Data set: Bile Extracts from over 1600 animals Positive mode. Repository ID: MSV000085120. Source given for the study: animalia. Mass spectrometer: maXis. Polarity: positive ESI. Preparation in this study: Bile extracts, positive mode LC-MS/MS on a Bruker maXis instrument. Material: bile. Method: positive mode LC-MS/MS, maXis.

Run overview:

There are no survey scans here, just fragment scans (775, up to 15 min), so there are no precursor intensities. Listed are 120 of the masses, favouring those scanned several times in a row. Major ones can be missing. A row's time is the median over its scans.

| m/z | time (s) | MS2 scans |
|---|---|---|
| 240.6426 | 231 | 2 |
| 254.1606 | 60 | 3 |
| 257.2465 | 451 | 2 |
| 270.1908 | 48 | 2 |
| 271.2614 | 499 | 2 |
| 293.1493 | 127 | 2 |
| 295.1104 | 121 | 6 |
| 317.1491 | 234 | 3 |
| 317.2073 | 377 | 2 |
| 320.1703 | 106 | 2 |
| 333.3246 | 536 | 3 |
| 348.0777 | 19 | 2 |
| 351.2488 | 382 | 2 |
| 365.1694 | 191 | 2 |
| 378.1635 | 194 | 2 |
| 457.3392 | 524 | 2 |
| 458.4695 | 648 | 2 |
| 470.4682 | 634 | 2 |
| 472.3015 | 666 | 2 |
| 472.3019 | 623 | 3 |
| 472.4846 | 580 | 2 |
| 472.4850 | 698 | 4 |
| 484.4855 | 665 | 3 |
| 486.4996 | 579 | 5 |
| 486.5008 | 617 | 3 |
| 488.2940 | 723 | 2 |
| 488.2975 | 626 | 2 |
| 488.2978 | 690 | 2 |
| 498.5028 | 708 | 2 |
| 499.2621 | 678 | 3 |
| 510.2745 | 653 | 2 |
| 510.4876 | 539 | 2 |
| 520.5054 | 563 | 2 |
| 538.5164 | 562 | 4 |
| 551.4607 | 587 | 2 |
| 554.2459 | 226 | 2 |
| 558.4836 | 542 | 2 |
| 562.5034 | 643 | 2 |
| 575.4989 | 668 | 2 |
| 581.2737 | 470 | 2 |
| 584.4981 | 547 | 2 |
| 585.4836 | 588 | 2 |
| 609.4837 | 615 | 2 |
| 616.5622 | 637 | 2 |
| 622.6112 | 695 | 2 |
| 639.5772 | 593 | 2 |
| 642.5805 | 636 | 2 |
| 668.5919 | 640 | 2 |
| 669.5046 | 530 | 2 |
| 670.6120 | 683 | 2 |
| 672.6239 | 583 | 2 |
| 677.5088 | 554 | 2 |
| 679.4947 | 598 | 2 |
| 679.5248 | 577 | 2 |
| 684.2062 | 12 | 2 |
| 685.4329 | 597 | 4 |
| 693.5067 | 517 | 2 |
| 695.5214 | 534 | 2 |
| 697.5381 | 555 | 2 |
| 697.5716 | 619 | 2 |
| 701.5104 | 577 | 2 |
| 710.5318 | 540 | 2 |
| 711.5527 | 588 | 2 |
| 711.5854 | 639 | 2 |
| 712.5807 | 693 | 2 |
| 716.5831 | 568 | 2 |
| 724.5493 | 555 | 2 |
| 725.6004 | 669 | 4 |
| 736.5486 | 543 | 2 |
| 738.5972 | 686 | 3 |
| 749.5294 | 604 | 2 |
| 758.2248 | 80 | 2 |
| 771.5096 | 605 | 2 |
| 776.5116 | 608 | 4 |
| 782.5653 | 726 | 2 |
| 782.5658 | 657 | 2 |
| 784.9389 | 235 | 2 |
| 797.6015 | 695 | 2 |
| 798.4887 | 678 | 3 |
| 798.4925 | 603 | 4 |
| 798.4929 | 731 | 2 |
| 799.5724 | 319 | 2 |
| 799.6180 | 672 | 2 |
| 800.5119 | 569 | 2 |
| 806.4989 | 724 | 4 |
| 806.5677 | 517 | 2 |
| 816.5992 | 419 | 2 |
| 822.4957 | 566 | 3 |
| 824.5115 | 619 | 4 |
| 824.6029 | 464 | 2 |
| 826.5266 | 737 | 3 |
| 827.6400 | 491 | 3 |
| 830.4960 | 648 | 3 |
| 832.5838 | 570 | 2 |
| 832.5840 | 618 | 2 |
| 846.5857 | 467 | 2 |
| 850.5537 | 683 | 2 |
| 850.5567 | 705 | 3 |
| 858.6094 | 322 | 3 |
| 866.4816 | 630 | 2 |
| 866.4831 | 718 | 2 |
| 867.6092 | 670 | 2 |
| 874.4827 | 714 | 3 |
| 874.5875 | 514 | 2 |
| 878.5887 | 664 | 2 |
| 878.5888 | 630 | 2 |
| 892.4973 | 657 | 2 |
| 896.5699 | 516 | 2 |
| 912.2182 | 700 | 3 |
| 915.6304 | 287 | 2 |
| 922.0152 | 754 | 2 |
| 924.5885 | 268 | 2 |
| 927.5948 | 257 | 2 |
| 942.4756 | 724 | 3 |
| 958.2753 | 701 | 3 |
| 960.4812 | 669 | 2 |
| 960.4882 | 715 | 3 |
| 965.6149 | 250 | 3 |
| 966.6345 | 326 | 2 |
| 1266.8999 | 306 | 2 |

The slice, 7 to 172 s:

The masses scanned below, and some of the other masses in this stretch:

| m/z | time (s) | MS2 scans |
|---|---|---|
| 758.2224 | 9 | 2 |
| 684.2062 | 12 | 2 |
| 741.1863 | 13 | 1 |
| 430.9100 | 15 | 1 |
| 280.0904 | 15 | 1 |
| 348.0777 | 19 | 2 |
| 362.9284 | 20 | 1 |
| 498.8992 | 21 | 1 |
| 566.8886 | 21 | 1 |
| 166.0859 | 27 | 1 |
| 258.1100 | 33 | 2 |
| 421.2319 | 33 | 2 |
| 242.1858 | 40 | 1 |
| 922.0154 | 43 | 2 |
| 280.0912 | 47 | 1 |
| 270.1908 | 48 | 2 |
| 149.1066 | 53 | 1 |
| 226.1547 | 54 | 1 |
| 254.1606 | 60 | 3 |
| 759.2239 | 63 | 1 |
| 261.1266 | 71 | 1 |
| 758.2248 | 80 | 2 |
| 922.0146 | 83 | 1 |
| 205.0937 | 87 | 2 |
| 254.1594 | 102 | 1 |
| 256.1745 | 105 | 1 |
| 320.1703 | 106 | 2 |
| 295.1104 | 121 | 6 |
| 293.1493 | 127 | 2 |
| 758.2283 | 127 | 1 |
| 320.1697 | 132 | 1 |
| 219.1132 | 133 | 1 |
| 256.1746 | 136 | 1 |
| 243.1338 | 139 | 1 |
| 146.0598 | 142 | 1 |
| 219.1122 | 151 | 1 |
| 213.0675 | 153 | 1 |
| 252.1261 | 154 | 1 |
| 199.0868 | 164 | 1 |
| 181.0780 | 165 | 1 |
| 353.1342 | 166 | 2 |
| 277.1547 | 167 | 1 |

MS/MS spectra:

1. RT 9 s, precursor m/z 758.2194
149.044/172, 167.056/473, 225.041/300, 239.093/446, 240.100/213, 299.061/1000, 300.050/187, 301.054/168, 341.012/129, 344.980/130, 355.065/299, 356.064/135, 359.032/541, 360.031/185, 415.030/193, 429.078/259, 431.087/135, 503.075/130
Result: Reads as siloxane background ion. Estimated probability 0.95.

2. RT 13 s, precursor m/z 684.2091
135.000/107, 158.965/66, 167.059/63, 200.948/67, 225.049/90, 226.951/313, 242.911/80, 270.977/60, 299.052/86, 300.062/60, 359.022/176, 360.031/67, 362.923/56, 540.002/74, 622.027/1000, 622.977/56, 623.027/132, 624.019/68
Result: Reads as siloxane background ion. A better scan would help confirm this. Estimated probability 0.77.

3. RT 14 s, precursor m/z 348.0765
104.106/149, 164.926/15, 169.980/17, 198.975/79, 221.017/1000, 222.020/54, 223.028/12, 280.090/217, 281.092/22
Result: Fragments with one fitting formula: 104.106 C5H14NO+. Ranked ion formulas (unconfirmed): C10H24NO6P2S+ 0.13. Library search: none.

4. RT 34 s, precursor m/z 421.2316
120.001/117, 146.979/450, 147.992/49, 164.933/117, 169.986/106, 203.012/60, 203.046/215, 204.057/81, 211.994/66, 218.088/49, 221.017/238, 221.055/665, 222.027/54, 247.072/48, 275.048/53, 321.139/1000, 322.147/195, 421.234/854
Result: Tentatively Tri(butoxyethyl)phosphate, CCCCOCCOP(=O)(OCCOCCCC)OCCOCCCC (C18H39O7P, [M+Na]+). Estimated probability 0.58.
Fragment ions: 421.234: C18H39NaO7P+ (precursor); 321.139: C12H27NaO6P+; 247.072: C8H17NaO5P+; 221.017: C5H11NaO6P+
Structure candidates for C18H39O7P [M+Na]+, most likely first: Tri(butoxyethyl)phosphate, CCCCOCCOP(=O)(OCCOCCCC)OCCOCCCC 0.66; other 0.34

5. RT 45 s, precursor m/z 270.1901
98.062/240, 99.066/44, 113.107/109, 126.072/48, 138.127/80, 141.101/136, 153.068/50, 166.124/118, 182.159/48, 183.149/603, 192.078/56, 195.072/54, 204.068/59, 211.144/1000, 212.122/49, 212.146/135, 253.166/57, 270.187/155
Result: Tentatively cyclo(L-Leu-Arg), CC(C)CC1NC(=O)C(CCCNC(=N)N)NC1=O or a related isomer (C12H23N5O2, [M+H]+). Estimated probability 0.60.
Fragment ions: 253.166: C12H21N4O2+; 211.144: C11H19N2O2+; 183.149: C10H19N2O+; 166.124: C10H16NO+; 141.101: C7H13N2O+; 138.127: C9H16N+; 113.107: C6H13N2+; 98.062: C5H8NO+

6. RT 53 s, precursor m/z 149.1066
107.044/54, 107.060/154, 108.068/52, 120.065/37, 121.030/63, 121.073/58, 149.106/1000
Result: Ion C9H13N2+, likely [M+H]+ of C9H12N2; structure open.

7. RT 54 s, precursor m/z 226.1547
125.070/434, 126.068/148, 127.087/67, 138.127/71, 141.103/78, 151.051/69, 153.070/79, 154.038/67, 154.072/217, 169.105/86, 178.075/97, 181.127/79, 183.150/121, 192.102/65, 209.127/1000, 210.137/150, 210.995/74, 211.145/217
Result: Best ion formula, uncertain: C11H20N3O2+. Estimated probability 0.50.
Fragment ions: 209.127: C11H17N2O2+; 183.150: C10H19N2O+; 141.103: C7H13N2O+; 138.127: C9H16N+; 127.087: C6H11N2O+; 125.070: C6H9N2O+

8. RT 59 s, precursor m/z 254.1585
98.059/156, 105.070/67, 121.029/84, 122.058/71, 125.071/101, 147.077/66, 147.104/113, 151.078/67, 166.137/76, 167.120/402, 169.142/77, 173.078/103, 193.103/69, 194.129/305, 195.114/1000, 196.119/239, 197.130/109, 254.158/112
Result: Best ion formula, uncertain: C11H20N5O2+. A better scan would help confirm this. Estimated probability 0.56.
Fragment ions: 254.158: C11H20N5O2+ (precursor); 195.114: C10H15N2O2+; 194.129: C10H16N3O+; 125.071: C6H9N2O+; 121.029: C7H5O2+; 105.070: C8H9+; 98.059: C5H8NO+
Structure candidates for C11H19N5O2 [M+H]+, most likely first: Verpacamide A, NC(N)=NCCCC1NC(=O)C2CCCN2C1=O 0.35; other 0.65

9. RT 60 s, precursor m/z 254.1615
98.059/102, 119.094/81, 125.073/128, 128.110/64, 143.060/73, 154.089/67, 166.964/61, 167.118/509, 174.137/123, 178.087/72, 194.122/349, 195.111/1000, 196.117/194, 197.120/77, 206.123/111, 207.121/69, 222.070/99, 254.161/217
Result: Tentatively Verpacamide A, NC(N)=NCCCC1NC(=O)C2CCCN2C1=O or a related isomer (C11H19N5O2, [M+H]+). A better scan would help confirm this. Estimated probability 0.58.
Fragment ions: 254.161: C11H20N5O2+ (precursor); 167.118: C9H15N2O+; 143.060: C9H7N2+; 98.059: C5H8NO+

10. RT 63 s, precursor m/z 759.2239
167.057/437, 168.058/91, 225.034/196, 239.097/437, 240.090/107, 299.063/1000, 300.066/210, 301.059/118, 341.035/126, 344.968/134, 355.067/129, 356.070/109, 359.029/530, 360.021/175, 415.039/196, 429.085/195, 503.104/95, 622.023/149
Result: Reads as siloxane background ion. Estimated probability 0.95.

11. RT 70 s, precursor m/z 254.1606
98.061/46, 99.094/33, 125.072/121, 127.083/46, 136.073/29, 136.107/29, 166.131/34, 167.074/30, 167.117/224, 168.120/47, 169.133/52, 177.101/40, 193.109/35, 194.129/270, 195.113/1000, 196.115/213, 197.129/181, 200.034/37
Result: Ion C11H20N5O2+, likely [M+H]+ of C11H19N5O2; structure open. Estimated probability 0.94. Likely class: Carboxylic acids and derivatives.
Fragment ions: 197.129: C10H17N2O2+; 195.113: C10H15N2O2+; 194.129: C10H16N3O+; 177.101: C10H13N2O+; 169.133: C9H17N2O+; 167.117: C9H15N2O+; 125.072: C6H9N2O+; 98.061: C5H8NO+
Structure candidates for C11H19N5O2 [M+H]+, most likely first: Verpacamide A, NC(N)=NCCCC1NC(=O)C2CCCN2C1=O 0.39; other 0.61

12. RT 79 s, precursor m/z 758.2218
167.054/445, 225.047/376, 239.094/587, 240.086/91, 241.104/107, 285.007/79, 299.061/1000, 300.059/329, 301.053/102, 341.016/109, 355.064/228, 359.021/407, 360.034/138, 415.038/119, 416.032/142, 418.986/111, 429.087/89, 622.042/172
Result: Reads as siloxane background ion. Estimated probability 0.95.

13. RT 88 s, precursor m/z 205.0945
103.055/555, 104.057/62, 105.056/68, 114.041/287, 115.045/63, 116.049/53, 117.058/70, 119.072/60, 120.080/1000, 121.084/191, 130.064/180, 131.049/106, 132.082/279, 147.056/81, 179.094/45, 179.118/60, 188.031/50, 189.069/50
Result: Composition C11H13N2O2+; not identified further. Estimated probability 0.97. Likely class: Carboxylic acids and derivatives.
Fragment ions: 147.056: C8H7N2O+; 132.082: C9H10N+; 131.049: C9H7O+; 130.064: C9H8N+; 120.080: C8H10N+; 116.049: C8H6N+; 103.055: C8H7+

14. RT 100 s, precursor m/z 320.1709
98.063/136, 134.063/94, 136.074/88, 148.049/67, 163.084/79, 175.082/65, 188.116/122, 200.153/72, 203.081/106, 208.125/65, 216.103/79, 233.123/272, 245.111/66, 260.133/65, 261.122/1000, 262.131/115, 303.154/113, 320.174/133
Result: Best ion formula, uncertain: C15H22N5O3+. Estimated probability 0.59.
Fragment ions: 320.174: C15H22N5O3+ (precursor); 262.131: C12H16N5O2+; 261.122: C14H17N2O3+; 216.103: C13H14NO2+; 203.081: C11H11N2O2+; 188.116: C11H14N3+; 175.082: C5H11N4O3+; 163.084: C4H11N4O3+; 148.049: C7H6N3O+
Structure candidates for C15H21N5O3 [M+H]+, most likely first: N=C(N)NCCCC1NC(=O)C(Cc2ccc(O)cc2)NC1=O 0.40; other 0.60

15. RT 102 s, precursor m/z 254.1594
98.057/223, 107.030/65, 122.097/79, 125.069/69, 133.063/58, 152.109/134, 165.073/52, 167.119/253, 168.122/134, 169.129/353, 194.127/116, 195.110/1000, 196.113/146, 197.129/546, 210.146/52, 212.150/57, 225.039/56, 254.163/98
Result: Tentatively Verpacamide A, NC(N)=NCCCC1NC(=O)C2CCCN2C1=O or a related isomer (C11H19N5O2, [M+H]+). Estimated probability 0.51.
Fragment ions: 254.163: C11H20N5O2+ (precursor); 212.150: C9H18N5O+; 197.129: C10H17N2O2+; 194.127: C10H16N3O+; 168.122: C7H14N5+; 167.119: C9H15N2O+; 122.097: C8H12N+
Structure candidates for C11H19N5O2 [M+H]+, most likely first: Verpacamide A, NC(N)=NCCCC1NC(=O)C2CCCN2C1=O 0.37; other 0.63

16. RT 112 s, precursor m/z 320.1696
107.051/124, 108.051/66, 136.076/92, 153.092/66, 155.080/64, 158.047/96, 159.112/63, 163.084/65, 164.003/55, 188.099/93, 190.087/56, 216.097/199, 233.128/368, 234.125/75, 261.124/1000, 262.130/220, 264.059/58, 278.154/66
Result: Best ion formula, uncertain: C15H22N5O3+. Estimated probability 0.59.
Fragment ions: 262.130: C12H16N5O2+; 261.124: C14H17N2O3+; 234.125: C12H16N3O2+; 233.128: C13H17N2O2+; 190.087: C11H12NO2+; 159.112: C7H15N2O2+; 155.080: C7H11N2O2+; 153.092: C9H13O2+; 136.076: C8H10NO+
Structure candidates for C15H21N5O3 [M+H]+, most likely first: N=C(N)NCCCC1NC(=O)C(Cc2ccc(O)cc2)NC1=O 0.40; other 0.60

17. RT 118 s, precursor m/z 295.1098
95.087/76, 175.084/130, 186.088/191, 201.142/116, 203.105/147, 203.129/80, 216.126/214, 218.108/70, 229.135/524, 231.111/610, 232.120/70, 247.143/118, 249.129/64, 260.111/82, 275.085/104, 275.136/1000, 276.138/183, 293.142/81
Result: Fragments with one fitting formula: 95.087 C7H11+. No formula scored well. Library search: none.

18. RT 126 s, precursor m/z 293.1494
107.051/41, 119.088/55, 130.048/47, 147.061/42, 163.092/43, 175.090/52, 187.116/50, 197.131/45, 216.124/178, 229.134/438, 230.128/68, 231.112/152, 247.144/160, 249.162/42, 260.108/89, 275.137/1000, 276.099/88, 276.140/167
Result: Ion C15H21N2O4+, likely [M+H]+ of C15H20N2O4; structure open. Estimated probability 0.77.
Fragment ions: 275.137: C15H19N2O3+; 247.144: C14H19N2O2+; 231.112: C13H15N2O2+; 229.134: C14H17N2O+

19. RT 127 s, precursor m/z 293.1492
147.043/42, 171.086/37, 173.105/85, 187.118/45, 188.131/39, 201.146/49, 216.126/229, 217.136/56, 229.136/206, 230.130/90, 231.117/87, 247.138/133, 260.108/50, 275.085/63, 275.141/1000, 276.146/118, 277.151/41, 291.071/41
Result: Best ion formula, uncertain: C15H21N2O4+. A better scan would help confirm this.

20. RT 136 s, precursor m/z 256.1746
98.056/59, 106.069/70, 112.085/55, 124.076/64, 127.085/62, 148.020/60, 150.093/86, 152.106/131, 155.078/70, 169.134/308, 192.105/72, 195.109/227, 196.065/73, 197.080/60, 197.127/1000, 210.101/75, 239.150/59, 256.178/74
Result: No formula scored well. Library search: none.

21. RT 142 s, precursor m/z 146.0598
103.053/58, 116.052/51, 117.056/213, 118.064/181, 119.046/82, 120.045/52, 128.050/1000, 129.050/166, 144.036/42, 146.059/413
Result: Composition C9H8NO+; not identified further. Estimated probability 1.00.
Fragment ions: 146.059: C9H8NO+ (precursor); 128.050: C9H6N+; 120.045: C7H6NO+; 118.064: C8H8N+; 103.053: C8H7+

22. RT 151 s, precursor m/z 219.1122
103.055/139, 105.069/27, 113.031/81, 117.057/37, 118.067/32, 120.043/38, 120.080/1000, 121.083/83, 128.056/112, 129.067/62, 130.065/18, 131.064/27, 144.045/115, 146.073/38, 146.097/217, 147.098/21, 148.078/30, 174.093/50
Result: Ion C12H15N2O2+, likely [M+H]+ of C12H14N2O2; structure open. Estimated probability 0.96.
Fragment ions: 174.093: C11H12NO+; 146.097: C10H12N+; 144.045: C9H6NO+; 129.067: C5H9N2O2+; 120.080: C8H10N+; 103.055: C8H7+
Structure candidates for C12H14N2O2 [M+H]+, most likely first: Cyclo(L-Phe-Ala), CC1NC(=O)C(Cc2ccccc2)NC1=O 0.45; other 0.55

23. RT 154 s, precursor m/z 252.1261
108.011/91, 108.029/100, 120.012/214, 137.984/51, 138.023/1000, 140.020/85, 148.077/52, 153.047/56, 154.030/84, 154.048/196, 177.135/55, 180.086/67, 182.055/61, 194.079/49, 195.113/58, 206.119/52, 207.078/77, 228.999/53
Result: Ranked ion formulas (unconfirmed): C10H22NO4S+ 0.11. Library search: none.

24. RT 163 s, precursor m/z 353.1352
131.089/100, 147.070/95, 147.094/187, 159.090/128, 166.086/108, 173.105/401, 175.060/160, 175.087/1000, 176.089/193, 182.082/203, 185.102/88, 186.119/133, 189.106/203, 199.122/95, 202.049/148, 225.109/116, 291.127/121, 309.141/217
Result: Ion C16H21N2O7+, likely [M+H]+ of C16H20N2O7; structure open. A better scan would help confirm this. Estimated probability 0.77.
Fragment ions: 309.141: C15H21N2O5+; 202.049: C11H8NO3+; 199.122: C13H15N2+; 182.082: C9H12NO3+; 175.087: C10H11N2O+; 175.060: C7H11O5+; 166.086: C9H12NO2+; 159.090: C10H11N2+
Structure candidates for C16H20N2O7 [M+H]+, most likely first: Cc1cc2nc(C(=O)O)c(=O)n(CC(O)C(O)C(O)CO)c2cc1C 0.33; other 0.67

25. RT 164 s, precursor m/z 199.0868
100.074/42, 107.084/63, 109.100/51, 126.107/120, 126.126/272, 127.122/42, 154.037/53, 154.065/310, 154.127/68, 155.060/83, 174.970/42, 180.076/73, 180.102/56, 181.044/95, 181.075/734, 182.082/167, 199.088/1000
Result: Ion C12H11N2O+, likely [M+H]+ of C12H10N2O; structure open. Estimated probability 0.87.
Fragment ions: 199.088: C12H11N2O+ (precursor); 181.075: C12H9N2+; 155.060: C10H7N2+; 154.065: C11H8N+
Structure candidates for C12H10N2O [M+H]+, most likely first: 4-Nitrosodiphenylamine, O=Nc1ccc(Nc2ccccc2)cc1 0.34; 2-hydroxy-1-methylpyrido[3,4-b]indole, Cc1c2nc3ccccc3c-2ccn1O 0.04; other 0.62

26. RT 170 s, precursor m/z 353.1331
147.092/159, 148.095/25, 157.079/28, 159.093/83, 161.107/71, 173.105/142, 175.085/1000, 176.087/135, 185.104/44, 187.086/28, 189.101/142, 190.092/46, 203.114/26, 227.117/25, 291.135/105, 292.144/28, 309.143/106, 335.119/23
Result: Ion C16H21N2O7+, likely [M+H]+ of C16H20N2O7; structure open. Estimated probability 0.88.
Fragment ions: 309.143: C15H21N2O5+; 291.135: C15H19N2O4+; 189.101: C11H13N2O+; 175.085: C10H11N2O+; 161.107: C10H13N2+; 147.092: C9H11N2+
Structure candidates for C16H20N2O7 [M+H]+, most likely first: Cc1cc2nc(C(=O)O)c(=O)n(CC(O)C(O)C(O)CO)c2cc1C 0.46; other 0.54

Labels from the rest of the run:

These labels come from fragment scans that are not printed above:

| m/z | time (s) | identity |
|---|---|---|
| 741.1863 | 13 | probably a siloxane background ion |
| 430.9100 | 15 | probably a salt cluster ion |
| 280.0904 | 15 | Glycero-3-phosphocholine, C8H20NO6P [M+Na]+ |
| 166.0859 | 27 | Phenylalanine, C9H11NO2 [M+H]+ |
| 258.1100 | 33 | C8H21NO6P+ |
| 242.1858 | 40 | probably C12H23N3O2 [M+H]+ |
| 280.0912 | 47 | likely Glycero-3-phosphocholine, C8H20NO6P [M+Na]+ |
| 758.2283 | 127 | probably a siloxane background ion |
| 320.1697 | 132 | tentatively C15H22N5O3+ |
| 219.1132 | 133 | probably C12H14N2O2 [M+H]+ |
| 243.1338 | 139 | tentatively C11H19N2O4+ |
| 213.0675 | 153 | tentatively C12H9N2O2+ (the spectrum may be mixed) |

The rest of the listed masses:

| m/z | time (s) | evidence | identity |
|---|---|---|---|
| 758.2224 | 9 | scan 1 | probably a siloxane background ion |
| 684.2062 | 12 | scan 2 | probably a siloxane background ion |
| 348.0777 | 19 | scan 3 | unlabelled |
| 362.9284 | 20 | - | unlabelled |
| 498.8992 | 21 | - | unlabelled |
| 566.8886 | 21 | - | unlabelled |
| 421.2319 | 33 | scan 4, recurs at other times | tentatively Tri(butoxyethyl)phosphate, C18H39O7P [M+Na]+, usually a lab contaminant (perhaps background, or a peak's tail) |
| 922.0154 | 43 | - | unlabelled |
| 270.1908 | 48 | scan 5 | tentatively cyclo(L-Leu-Arg) or an isomer, C12H23N5O2 [M+H]+ |
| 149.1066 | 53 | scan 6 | probably C9H12N2 [M+H]+ |
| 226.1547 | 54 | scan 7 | tentatively C11H20N3O2+ |
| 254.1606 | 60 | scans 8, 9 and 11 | tentatively Verpacamide A or an isomer, C11H19N5O2 [M+H]+ |
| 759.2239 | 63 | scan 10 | probably a siloxane background ion |
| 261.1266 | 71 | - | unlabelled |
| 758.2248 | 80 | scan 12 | probably a siloxane background ion |
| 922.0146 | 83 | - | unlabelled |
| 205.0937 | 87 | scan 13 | C11H13N2O2+ |
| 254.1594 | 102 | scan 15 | tentatively Verpacamide A or an isomer, C11H19N5O2 [M+H]+ |
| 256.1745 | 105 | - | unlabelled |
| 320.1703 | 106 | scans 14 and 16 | tentatively C15H22N5O3+ |
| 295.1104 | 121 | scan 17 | unlabelled |
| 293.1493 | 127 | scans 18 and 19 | probably C15H20N2O4 [M+H]+ |
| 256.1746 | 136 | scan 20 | unlabelled |
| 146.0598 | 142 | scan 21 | C9H8NO+ |
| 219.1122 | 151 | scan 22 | probably C12H14N2O2 [M+H]+ |
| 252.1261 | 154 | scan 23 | unlabelled |
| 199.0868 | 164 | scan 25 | probably C12H10N2O [M+H]+ |
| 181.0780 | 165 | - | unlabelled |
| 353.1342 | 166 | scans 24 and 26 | probably C16H20N2O7 [M+H]+ |
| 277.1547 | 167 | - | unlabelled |